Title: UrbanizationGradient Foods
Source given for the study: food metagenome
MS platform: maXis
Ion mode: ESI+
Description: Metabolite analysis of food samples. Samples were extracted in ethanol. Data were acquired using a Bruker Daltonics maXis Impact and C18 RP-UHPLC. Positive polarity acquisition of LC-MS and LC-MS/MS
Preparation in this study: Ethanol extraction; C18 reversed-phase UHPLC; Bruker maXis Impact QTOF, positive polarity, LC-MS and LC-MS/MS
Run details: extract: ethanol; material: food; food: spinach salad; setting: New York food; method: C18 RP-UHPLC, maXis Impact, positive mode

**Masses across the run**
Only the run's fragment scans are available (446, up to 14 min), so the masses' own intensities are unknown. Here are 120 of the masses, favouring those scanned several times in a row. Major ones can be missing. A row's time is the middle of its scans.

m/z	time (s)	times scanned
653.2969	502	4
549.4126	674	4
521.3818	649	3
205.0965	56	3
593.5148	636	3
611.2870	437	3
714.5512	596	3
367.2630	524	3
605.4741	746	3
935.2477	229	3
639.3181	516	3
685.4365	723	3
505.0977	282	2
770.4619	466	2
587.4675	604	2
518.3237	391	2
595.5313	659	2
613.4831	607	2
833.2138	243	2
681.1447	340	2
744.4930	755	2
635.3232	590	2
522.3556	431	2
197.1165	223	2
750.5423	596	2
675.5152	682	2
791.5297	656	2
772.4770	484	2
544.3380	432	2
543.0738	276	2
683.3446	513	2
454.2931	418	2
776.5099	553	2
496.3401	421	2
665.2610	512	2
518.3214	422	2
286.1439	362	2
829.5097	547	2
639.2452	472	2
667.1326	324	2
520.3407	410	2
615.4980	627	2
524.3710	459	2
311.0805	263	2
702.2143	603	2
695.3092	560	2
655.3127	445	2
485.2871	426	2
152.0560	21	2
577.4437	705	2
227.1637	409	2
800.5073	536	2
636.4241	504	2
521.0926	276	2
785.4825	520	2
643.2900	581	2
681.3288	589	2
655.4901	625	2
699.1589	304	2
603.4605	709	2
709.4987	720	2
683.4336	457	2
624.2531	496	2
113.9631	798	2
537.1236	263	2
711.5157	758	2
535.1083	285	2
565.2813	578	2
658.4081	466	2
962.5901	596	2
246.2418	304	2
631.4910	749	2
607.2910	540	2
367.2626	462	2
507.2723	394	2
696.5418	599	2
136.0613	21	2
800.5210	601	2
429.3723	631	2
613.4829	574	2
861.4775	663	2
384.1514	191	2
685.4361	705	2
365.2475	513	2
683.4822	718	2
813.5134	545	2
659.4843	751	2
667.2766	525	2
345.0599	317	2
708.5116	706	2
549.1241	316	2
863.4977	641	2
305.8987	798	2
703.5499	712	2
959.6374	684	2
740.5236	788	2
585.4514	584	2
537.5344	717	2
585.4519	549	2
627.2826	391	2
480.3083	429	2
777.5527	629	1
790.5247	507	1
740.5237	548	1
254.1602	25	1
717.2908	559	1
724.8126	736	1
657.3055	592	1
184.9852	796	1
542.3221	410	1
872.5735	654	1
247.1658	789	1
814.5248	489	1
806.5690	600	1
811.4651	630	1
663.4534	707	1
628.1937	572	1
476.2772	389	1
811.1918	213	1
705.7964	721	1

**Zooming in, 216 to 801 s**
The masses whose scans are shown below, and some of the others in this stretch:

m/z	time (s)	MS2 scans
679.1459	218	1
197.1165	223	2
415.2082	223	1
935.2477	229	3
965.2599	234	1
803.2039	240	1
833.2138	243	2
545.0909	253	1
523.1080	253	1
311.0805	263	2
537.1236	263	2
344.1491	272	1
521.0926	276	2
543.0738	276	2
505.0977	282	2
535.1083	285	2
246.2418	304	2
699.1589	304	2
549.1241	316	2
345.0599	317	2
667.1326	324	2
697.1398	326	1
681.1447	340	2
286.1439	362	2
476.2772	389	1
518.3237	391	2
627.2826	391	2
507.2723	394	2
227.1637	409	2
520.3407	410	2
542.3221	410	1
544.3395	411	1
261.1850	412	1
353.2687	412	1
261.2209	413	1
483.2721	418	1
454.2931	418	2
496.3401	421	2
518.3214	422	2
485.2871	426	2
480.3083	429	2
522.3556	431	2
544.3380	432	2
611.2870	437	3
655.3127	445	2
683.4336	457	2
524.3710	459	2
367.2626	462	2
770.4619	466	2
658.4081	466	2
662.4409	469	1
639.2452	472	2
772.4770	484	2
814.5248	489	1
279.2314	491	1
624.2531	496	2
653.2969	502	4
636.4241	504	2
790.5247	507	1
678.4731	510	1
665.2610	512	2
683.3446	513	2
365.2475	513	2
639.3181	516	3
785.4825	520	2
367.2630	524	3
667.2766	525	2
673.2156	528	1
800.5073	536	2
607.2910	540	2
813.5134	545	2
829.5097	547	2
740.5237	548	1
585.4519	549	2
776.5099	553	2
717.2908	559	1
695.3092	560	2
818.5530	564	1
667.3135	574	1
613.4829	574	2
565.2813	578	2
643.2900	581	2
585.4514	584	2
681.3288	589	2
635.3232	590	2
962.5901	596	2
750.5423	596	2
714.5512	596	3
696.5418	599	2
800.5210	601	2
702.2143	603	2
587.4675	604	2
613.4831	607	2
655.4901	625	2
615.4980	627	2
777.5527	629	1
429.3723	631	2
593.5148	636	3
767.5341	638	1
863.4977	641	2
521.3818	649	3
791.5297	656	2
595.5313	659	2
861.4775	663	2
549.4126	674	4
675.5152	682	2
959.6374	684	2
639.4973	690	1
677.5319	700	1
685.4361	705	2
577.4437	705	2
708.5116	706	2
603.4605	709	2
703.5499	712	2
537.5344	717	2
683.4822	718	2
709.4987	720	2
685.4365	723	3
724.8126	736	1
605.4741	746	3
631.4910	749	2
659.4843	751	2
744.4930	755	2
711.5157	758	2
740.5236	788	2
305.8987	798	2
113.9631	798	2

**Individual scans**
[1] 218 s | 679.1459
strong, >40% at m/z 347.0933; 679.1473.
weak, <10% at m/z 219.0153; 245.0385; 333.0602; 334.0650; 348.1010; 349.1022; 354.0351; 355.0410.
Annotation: Ion C28H32NaO18+, likely [M+Na]+ of C28H32O18; structure open. (p = 0.98) Class: Flavonoids.

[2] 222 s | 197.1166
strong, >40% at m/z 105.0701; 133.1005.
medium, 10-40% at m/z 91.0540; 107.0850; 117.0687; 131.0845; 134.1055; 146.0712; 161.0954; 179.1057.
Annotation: Putatively Loliolide (C11H16O3, [M+H]+): C1(C)(C)CC(O)CC2(C)OC(=O)C=C12

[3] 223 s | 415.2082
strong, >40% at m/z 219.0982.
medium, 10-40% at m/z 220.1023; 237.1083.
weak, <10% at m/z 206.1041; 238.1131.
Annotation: Elutes with scan 2, and the two masses fit one molecule, C11H16O3, as [M+H]+ there and [2M+Na]+ here. The ion is then C22H32NaO6+.

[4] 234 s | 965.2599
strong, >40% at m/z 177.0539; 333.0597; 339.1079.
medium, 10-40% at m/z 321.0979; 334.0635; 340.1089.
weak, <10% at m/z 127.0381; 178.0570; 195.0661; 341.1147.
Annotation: Composition C43H49O25+; not identified further. (p = 0.98)

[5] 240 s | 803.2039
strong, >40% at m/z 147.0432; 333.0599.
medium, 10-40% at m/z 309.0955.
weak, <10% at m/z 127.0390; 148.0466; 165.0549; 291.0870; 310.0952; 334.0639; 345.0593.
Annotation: Composition C37H39O20+; not identified further. (p = 0.99) Class: Flavonoids.

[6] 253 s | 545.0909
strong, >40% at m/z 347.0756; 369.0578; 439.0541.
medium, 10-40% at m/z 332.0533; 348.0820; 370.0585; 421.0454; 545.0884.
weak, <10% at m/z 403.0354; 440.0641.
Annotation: Ion C23H22NaO14+, likely [M+Na]+ of C23H22O14; structure open. This ion alone may not settle the call. (p = 0.91)

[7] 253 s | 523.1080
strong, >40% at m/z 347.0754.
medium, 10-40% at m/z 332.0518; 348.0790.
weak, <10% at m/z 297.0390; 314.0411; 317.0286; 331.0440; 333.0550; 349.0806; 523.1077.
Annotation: Elutes with scan 6, and together they fit one molecule, C23H22O14, as [M+Na]+ there and [M+H]+ here. That would make the ion C23H23O14+.
Possible structures for C23H22O14 [M+H]+ (probability): Spinatoside, COc1c(O)cc2oc(-c3ccc(OC4OC(C(=O)O)C(O)C(O)C4O)c(O)c3)c(OC)c(=O)c2c1O, p=0.10; COc1c(O)cc2oc(-c3ccc(O)c(OC4OC(C(=O)O)C(O)C(O)C4O)c3)c(OC)c(=O)c2c1O, p=0.04; not listed, p=0.86

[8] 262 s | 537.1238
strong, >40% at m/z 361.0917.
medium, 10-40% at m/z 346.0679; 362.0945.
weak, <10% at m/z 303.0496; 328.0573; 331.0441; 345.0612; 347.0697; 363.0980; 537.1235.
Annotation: Ion C24H25O14+, likely [M+H]+ of C24H24O14; structure open. (p = 0.98) Class: Flavonoids.

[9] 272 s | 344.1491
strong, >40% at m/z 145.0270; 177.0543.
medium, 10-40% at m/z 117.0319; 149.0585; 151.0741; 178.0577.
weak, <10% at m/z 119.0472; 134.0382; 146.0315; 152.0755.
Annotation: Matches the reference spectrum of n-feruloyl-3-methoxytyramine. Formula C19H21NO5, ion [M+H]+, structure COc1cc(C=CC(O)=NCCc2ccc(O)c(OC)c2)ccc1O. Belongs to Cinnamic acids and derivatives.

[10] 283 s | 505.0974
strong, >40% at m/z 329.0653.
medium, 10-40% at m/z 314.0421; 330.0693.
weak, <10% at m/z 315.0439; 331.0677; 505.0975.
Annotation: Ion C23H21O13+, likely [M+H]+ of C23H20O13; structure open. (p = 1.00)

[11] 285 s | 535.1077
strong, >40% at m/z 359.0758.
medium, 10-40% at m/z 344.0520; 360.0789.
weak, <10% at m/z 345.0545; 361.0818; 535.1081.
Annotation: Ion C24H23O14+, likely [M+H]+ of C24H22O14; structure open. (p = 0.99).
Possible structures for C24H22O14 [M+H]+ (probability): COc1cc(-c2oc3cc4c(c(O)c3c(=O)c2OC)OCO4)ccc1OC1OC(C(=O)O)C(O)C(O)C1O, p=0.13; not listed, p=0.87

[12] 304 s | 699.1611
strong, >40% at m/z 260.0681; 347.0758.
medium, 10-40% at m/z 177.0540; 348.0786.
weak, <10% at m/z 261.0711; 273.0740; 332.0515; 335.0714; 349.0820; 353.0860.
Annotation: Composition C33H31O17+; not identified further. (p = 0.94) Class: Flavonoids.

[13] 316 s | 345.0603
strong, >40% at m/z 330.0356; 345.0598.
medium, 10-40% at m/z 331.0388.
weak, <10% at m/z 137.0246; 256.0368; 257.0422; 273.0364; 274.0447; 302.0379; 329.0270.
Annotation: Ion C17H13O8+, likely [M+H]+ of C17H12O8; structure open. (p = 0.98). Class: Flavonoids.
Possible structures for C17H12O8 [M+H]+ (probability): 5,3',4'-Trihydroxy-3-methoxy-6,7-methylenedioxyflavone, COc1c(-c2ccc(O)c(O)c2)oc2cc3c(c(O)c2c1=O)OCO3, p=0.48; Wharangin, COc1c(-c2ccc(O)c(O)c2)oc2c3c(cc(O)c2c1=O)OCO3, p=0.06; not listed, p=0.46

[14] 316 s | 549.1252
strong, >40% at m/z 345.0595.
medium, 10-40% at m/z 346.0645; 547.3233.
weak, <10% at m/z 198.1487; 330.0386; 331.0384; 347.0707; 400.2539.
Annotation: Ion C25H25O14+, likely [M+H]+ of C25H24O14; structure open. (p = 0.98).
Possible structures for C25H24O14 [M+H]+ (probability): COc1cc2c(=O)oc3c(OC)c(OC4OC(CO)C(O)C(O)C4OC(C)=O)cc4c(=O)oc(c1OC)c2c34, p=0.11; COc1cc2c(=O)oc3c(OC)c(OC4OC(COC(C)=O)C(O)C(O)C4O)cc4c(=O)oc(c1OC)c2c34 (in silico), p=0.03; not listed, p=0.86

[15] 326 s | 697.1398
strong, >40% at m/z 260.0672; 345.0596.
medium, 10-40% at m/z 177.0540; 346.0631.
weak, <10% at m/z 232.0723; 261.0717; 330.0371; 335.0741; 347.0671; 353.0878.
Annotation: Composition C33H29O17+; not identified further. (p = 0.94)

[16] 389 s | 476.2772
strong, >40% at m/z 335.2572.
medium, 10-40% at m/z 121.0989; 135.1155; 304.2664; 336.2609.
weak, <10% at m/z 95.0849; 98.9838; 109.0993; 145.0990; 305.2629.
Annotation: Fragments are those of a lysophosphatidylethanolamine. Mass fits LPE 18:3, C23H42NO7P, as [M+H]+.

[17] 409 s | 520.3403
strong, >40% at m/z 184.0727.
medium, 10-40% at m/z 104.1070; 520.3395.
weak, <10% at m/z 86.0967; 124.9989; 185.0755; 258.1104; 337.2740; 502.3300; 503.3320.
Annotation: Level 3: LPC 18:2 | C26H50NO7P | [M+H]+.

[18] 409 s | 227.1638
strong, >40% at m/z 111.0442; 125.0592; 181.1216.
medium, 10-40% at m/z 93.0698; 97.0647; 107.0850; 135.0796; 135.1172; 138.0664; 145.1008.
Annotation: Ion C13H23O3+, likely [M+H]+ of C13H22O3; structure open. (p = 0.95)

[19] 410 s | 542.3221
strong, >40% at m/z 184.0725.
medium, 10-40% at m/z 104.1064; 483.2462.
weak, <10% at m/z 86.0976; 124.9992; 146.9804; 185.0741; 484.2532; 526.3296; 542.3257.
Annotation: Elutes with scan 17, and together they fit one molecule, C26H50NO7P, as [M+H]+ there and [M+Na]+ here. That would make the ion C26H50NNaO7P+.

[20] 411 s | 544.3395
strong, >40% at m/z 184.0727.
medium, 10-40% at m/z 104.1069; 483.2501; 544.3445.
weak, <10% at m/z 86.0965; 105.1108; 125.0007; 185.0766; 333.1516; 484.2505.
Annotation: lysophosphatidylcholine; LPC 20:4; C28H50NO7P; [M+H]+.

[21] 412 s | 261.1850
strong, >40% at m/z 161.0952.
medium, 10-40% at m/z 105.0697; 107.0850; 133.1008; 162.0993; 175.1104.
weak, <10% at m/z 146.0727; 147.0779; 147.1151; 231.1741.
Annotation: Composition C17H25O2+; not identified further. (p = 0.98)

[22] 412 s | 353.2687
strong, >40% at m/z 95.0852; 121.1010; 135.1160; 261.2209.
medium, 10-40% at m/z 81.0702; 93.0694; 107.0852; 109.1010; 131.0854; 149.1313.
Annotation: Lipid MG 18:3 (C21H36O4, [M+H]+); chains and positions are not fixed. (p = 0.93)

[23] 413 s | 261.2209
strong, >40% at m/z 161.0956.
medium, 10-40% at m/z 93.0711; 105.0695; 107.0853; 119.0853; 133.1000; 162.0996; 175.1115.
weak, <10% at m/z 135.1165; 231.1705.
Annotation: Ion formula probably C18H29O+. (p = 0.82)

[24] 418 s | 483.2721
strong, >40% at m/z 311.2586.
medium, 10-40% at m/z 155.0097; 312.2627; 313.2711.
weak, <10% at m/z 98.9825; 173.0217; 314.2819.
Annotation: Tentatively the lipid LPG 16:1 (C22H43O9P, [M+H]+). (p = 0.57)

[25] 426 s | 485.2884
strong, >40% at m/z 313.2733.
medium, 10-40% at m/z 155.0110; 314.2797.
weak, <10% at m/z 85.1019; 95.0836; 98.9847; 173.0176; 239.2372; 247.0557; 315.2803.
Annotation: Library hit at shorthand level: LPG 16:0 | C22H45O9P | [M+H]+. Compound class: lysophosphatidylglycerol.

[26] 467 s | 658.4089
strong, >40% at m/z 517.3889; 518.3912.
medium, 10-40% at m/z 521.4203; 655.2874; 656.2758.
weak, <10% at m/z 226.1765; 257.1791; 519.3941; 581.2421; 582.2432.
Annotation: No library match. Formula: undetermined. Precursor loses C2H8NO4P to 517.3889.

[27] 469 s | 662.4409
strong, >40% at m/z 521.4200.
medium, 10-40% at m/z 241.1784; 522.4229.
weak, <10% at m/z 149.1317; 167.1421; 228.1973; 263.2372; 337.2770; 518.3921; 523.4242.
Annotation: Ion C34H65NO9P+, likely [M+H]+ of C34H64NO9P; structure open. (p = 0.75)

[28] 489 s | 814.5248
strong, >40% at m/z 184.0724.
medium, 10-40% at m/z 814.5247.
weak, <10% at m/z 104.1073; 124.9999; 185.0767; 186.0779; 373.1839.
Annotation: Ion formula probably C43H77NO11P+. (p = 0.68) Class: Glycerophospholipids.

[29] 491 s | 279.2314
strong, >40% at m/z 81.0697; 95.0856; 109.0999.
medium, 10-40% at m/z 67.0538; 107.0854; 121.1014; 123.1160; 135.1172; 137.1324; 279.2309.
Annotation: Likely the lipid FA 18:3 (C18H30O2, [M+H]+). (p = 0.81)

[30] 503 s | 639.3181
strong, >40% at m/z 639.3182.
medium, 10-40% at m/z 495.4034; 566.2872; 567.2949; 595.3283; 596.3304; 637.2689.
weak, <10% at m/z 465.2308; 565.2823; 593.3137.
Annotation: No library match. Formula: undetermined. Precursor loses CO2 to 595.3283, CH2O2 to 593.3137.

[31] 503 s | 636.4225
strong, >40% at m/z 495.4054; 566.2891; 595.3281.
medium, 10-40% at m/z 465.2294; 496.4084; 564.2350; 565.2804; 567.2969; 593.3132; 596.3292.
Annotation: Composition C32H63NO9P+; not identified further. Much of the strong signal is not assigned to this ion.

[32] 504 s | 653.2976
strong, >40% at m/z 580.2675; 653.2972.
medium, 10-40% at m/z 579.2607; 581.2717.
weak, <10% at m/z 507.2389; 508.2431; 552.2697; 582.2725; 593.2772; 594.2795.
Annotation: Ion formula probably C37H41N4O7+. A better scan would help confirm this. (p = 0.74)

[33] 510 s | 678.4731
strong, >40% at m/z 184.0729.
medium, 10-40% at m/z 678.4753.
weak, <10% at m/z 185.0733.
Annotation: Likely the lipid PC 27:1;O (C35H68NO9P, [M+H]+). (p = 0.71)

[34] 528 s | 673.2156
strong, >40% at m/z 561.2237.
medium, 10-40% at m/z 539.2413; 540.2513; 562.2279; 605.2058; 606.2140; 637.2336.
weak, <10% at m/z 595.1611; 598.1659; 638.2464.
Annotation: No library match. Formula: undetermined. Precursor loses HCl to 637.2336.

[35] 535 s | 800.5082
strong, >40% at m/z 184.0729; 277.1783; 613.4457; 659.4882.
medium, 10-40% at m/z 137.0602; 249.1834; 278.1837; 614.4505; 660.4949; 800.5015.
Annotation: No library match. Formula: undetermined. Precursor loses C2H8NO4P to 659.4882. Low-mass fragments fit 137.0602 C8H9O2+.

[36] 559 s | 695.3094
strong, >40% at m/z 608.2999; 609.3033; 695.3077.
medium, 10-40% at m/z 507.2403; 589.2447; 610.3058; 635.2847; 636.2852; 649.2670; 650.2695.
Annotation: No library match. Formula: undetermined. Precursor loses C2H6O to 649.2670, C2H4O2 to 635.2847.

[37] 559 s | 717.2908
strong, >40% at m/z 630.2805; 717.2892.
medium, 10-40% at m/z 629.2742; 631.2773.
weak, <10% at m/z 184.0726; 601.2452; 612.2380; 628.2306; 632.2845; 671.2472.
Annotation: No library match. Formula: undetermined. Precursor loses C2H6O to 671.2472.

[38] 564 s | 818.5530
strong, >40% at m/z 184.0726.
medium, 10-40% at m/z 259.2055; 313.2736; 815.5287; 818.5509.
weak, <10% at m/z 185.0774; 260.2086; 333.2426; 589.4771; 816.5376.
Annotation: Ion C43H81NO11P+, likely [M+H]+ of C43H80NO11P; structure open. (p = 0.75) Class: Glycerophospholipids.

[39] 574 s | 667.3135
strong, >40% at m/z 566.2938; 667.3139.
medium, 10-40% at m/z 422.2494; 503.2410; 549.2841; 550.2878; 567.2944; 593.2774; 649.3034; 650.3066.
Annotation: Ion C38H43N4O7+, likely [M+H]+ of C38H42N4O7; structure open. (p = 0.90).
Possible structures for C38H42N4O7 [M+H]+ (probability): C=Cc1c(C)c2cc3nc(c4c5nc(cc6[nH]c(cc1[nH]2)c(C)c6CC)C(C)=C5C(=O)OC4(O)C(=O)OCC)C(CCC(=O)OCC)C3C, p=0.44; COC(=O)CCC1=C(C)C2=NC1=CC1=NC(=Cc3[nH]c(c(=C(C)O)c3C)=CC3=NC(=C2)C(CCC(=O)OC)=C3C)C(C)=C1CCC(=O)OC, p=0.06; CCOC(=O)CC(O)=c1c(C)c2[nH]c1=CC1=NC(=CC3=NC(=CC4=NC(=C2)C(C)=C4CCC(=O)OC)C(CCC(=O)OC)=C3C)C(C)=C1C, p=0.04; not listed, p=0.46

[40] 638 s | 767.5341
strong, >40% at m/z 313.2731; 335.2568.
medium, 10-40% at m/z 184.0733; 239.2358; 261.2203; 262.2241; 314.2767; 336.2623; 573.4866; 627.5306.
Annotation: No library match. Formula: undetermined.

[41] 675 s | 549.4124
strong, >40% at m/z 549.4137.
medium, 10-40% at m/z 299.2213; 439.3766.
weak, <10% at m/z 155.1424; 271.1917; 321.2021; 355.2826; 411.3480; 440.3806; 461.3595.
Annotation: Ion formula probably C31H58NaO6+.

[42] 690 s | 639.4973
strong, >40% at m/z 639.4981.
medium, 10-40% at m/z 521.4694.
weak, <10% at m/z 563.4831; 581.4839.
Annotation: Ion formula probably C39H68NaO5+. (p = 0.54)

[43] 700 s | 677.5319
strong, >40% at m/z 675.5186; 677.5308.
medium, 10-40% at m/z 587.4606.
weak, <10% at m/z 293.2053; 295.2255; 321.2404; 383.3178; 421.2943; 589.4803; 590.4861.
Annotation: Ion formula probably C39H74NaO7+.

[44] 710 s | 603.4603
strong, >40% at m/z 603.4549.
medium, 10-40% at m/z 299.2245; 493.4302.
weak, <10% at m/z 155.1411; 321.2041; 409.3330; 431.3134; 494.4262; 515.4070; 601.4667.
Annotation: Ion formula probably C35H64NaO6+. A better scan would help confirm this.

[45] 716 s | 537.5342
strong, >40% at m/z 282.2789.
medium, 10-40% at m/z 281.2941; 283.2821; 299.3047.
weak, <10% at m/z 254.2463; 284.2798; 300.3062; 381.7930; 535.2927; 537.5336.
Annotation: [M+H]+ of C34H68N2O2; a weak lead is N-[2-(hexadecanoylamino)ethyl]hexadecanamide, CCCCCCCCCCCCCCCC(=O)NCCNC(=O)CCCCCCCCCCCCCCC or something close to it. (p = 0.68) Class: Fatty Acyls.

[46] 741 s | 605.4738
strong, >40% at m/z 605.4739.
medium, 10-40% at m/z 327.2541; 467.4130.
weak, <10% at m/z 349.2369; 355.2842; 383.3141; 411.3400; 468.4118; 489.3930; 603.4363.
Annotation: Ion formula probably C35H66NaO6+.

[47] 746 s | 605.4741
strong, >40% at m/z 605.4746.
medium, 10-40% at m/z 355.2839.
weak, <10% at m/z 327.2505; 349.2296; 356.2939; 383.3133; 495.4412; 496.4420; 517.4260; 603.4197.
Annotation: Ion C35H66NaO6+, likely [M+Na]+ of C35H66O6; structure open. (p = 0.89) Class: Glycerolipids. A better scan would help confirm this.

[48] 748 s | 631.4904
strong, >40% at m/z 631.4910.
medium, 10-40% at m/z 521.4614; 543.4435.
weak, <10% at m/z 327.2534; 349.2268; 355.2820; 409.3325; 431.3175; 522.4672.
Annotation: Composition C37H68NaO6+; not identified further. A better scan would help confirm this.

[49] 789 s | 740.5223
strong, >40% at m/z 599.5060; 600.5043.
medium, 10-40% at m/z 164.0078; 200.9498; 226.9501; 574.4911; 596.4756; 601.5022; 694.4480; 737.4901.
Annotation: Composition C41H75NO8P+; not identified further.

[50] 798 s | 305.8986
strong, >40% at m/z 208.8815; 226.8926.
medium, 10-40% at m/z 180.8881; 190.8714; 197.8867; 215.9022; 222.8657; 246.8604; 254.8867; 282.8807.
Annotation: Likely inorganic or metal-containing ion. (p = 0.80)

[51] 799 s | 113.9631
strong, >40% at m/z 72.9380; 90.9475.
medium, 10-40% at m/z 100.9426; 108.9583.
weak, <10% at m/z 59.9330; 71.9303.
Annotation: Likely inorganic or metal-containing ion. (p = 0.80)

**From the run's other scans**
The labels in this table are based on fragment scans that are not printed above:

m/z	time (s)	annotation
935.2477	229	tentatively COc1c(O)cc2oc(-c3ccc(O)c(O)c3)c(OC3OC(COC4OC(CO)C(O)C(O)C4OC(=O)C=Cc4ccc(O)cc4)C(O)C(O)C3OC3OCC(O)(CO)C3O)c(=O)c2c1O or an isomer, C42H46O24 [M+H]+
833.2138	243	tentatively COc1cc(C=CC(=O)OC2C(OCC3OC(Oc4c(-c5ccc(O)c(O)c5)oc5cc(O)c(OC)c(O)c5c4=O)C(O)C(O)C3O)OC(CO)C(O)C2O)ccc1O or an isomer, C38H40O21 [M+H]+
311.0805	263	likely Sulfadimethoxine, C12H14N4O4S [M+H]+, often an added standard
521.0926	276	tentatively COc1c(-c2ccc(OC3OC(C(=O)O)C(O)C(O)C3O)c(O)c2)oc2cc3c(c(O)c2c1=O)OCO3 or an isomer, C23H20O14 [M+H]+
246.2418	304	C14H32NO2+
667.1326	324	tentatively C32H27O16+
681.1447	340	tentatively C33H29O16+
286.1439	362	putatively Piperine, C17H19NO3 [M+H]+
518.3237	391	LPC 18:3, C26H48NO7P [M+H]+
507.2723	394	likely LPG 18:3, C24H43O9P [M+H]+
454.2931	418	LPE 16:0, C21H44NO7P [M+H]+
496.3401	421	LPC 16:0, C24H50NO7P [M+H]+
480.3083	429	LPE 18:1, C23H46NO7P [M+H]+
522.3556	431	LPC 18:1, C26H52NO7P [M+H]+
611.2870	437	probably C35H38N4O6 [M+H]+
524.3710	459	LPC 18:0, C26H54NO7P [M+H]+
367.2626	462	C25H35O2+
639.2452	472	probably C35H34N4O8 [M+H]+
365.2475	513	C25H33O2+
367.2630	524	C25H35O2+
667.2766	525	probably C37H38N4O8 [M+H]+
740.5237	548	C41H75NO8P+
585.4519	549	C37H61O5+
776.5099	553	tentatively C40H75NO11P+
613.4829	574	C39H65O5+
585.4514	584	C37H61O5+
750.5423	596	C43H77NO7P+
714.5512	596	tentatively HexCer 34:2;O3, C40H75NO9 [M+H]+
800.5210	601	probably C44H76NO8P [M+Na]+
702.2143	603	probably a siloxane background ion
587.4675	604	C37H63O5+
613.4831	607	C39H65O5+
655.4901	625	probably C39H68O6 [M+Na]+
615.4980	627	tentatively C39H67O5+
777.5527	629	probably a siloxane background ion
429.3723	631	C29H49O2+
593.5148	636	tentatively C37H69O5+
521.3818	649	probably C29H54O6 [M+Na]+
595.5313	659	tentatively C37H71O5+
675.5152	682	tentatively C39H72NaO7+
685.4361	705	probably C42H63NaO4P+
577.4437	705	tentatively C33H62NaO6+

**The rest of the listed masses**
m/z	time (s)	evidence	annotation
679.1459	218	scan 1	probably C28H32O18 [M+Na]+
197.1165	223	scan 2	putatively Loliolide, C11H16O3 [M+H]+
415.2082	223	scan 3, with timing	probably [2M+Na]+ of the molecule that gives 197.1165 (putatively Loliolide)
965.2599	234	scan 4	C43H49O25+
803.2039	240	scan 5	C37H39O20+
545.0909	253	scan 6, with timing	probably [M+Na]+ of the molecule that gives 523.1080 (C23H22O14)
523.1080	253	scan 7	probably C23H22O14 [M+H]+
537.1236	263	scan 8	probably C24H24O14 [M+H]+
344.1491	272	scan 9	putatively n-feruloyl-3-methoxytyramine, C19H21NO5 [M+H]+
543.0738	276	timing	probably [M+Na]+ of the molecule that gives 521.0926 (C23H20O14)
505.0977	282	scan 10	probably C23H20O13 [M+H]+
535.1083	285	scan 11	probably C24H22O14 [M+H]+
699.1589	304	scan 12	C33H31O17+
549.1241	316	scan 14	probably C25H24O14 [M+H]+
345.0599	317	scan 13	probably C17H12O8 [M+H]+
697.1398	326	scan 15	C33H29O17+
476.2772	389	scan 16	LPE 18:3, C23H42NO7P [M+H]+
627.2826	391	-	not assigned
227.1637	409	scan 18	probably C13H22O3 [M+H]+
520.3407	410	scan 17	LPC 18:2, C26H50NO7P [M+H]+
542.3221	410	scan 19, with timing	probably [M+Na]+ of the molecule that gives 520.3407 (LPC 18:2)
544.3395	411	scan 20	LPC 20:4, C28H50NO7P [M+H]+
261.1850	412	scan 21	C17H25O2+
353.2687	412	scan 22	MG 18:3, C21H36O4 [M+H]+
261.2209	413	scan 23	tentatively C18H29O+
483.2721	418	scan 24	tentatively LPG 16:1, C22H43O9P [M+H]+
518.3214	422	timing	probably [M+Na]+ of the molecule that gives 496.3401 (LPC 16:0)
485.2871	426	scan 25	putatively LPG 16:0, C22H45O9P [M+H]+
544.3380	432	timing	probably [M+Na]+ of the molecule that gives 522.3556 (LPC 18:1)
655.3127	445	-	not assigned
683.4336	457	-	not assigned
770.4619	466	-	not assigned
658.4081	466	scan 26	not assigned
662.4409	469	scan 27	probably C34H64NO9P [M+H]+
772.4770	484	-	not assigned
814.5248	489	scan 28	tentatively C43H77NO11P+
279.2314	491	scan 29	likely FA 18:3, C18H30O2 [M+H]+
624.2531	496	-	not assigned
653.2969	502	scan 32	tentatively C37H41N4O7+
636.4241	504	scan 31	probably C32H63NO9P+ (the spectrum may be mixed)
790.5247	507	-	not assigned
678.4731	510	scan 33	likely PC 27:1;O, C35H68NO9P [M+H]+
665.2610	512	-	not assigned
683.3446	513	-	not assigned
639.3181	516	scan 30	not assigned
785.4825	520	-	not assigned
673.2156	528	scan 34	not assigned
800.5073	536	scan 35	not assigned
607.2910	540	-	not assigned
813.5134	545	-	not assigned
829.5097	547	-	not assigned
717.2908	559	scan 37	not assigned
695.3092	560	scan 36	not assigned
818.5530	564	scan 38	probably C43H80NO11P [M+H]+
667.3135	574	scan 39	probably C38H42N4O7 [M+H]+
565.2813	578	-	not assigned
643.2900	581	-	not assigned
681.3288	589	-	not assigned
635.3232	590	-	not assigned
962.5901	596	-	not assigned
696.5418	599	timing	probably [M+H-H2O]+ of the molecule that gives 714.5512 (tentatively HexCer 34:2;O3)
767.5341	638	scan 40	not assigned
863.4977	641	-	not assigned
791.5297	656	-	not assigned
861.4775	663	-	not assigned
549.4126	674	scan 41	tentatively C31H58NaO6+
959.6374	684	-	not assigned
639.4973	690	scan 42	tentatively C39H68NaO5+
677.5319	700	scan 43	tentatively C39H74NaO7+
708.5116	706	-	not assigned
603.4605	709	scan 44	tentatively C35H64NaO6+
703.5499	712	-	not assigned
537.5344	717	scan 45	tentatively N-[2-(hexadecanoylamino)ethyl]hexadecanamide or an isomer, C34H68N2O2 [M+H]+, usually a lab contaminant
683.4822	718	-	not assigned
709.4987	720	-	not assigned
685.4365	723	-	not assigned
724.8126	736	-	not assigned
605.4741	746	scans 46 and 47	probably C35H66O6 [M+Na]+
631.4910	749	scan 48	probably C37H68NaO6+
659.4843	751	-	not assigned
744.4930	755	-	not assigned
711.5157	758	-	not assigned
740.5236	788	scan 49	probably C41H75NO8P+
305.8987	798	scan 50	probably an inorganic or metal-containing ion
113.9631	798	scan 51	probably an inorganic or metal-containing ion

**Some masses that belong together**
- At 223 s, 2 masses probably come from one molecule, putatively Loliolide (C11H16O3): 197.1165 [M+H]+ and 415.2082 [2M+Na]+.
- At 253 s, 2 masses probably come from one molecule, C23H22O14: 523.1080 [M+H]+ and 545.0909 [M+Na]+.
- At 276 s, 2 masses probably come from one molecule, tentatively COc1c(-c2ccc(OC3OC(C(=O)O)C(O)C(O)C3O)c(O)c2)oc2cc3c(c(O)c2c1=O)OCO3 or an isomer (C23H20O14): 521.0926 [M+H]+ and 543.0738 [M+Na]+.
- At 410 s, 2 masses probably come from one molecule, LPC 18:2 (C26H50NO7P): 520.3407 [M+H]+ and 542.3221 [M+Na]+.
- At 421 s, 2 masses probably come from one molecule, LPC 16:0 (C24H50NO7P): 496.3401 [M+H]+ and 518.3214 [M+Na]+.
- At 431 s, 2 masses probably come from one molecule, LPC 18:1 (C26H52NO7P): 522.3556 [M+H]+ and 544.3380 [M+Na]+.
- At 596 s, 2 masses probably come from one molecule, tentatively HexCer 34:2;O3 (C40H75NO9): 714.5512 [M+H]+ and 696.5418 [M+H-H2O]+.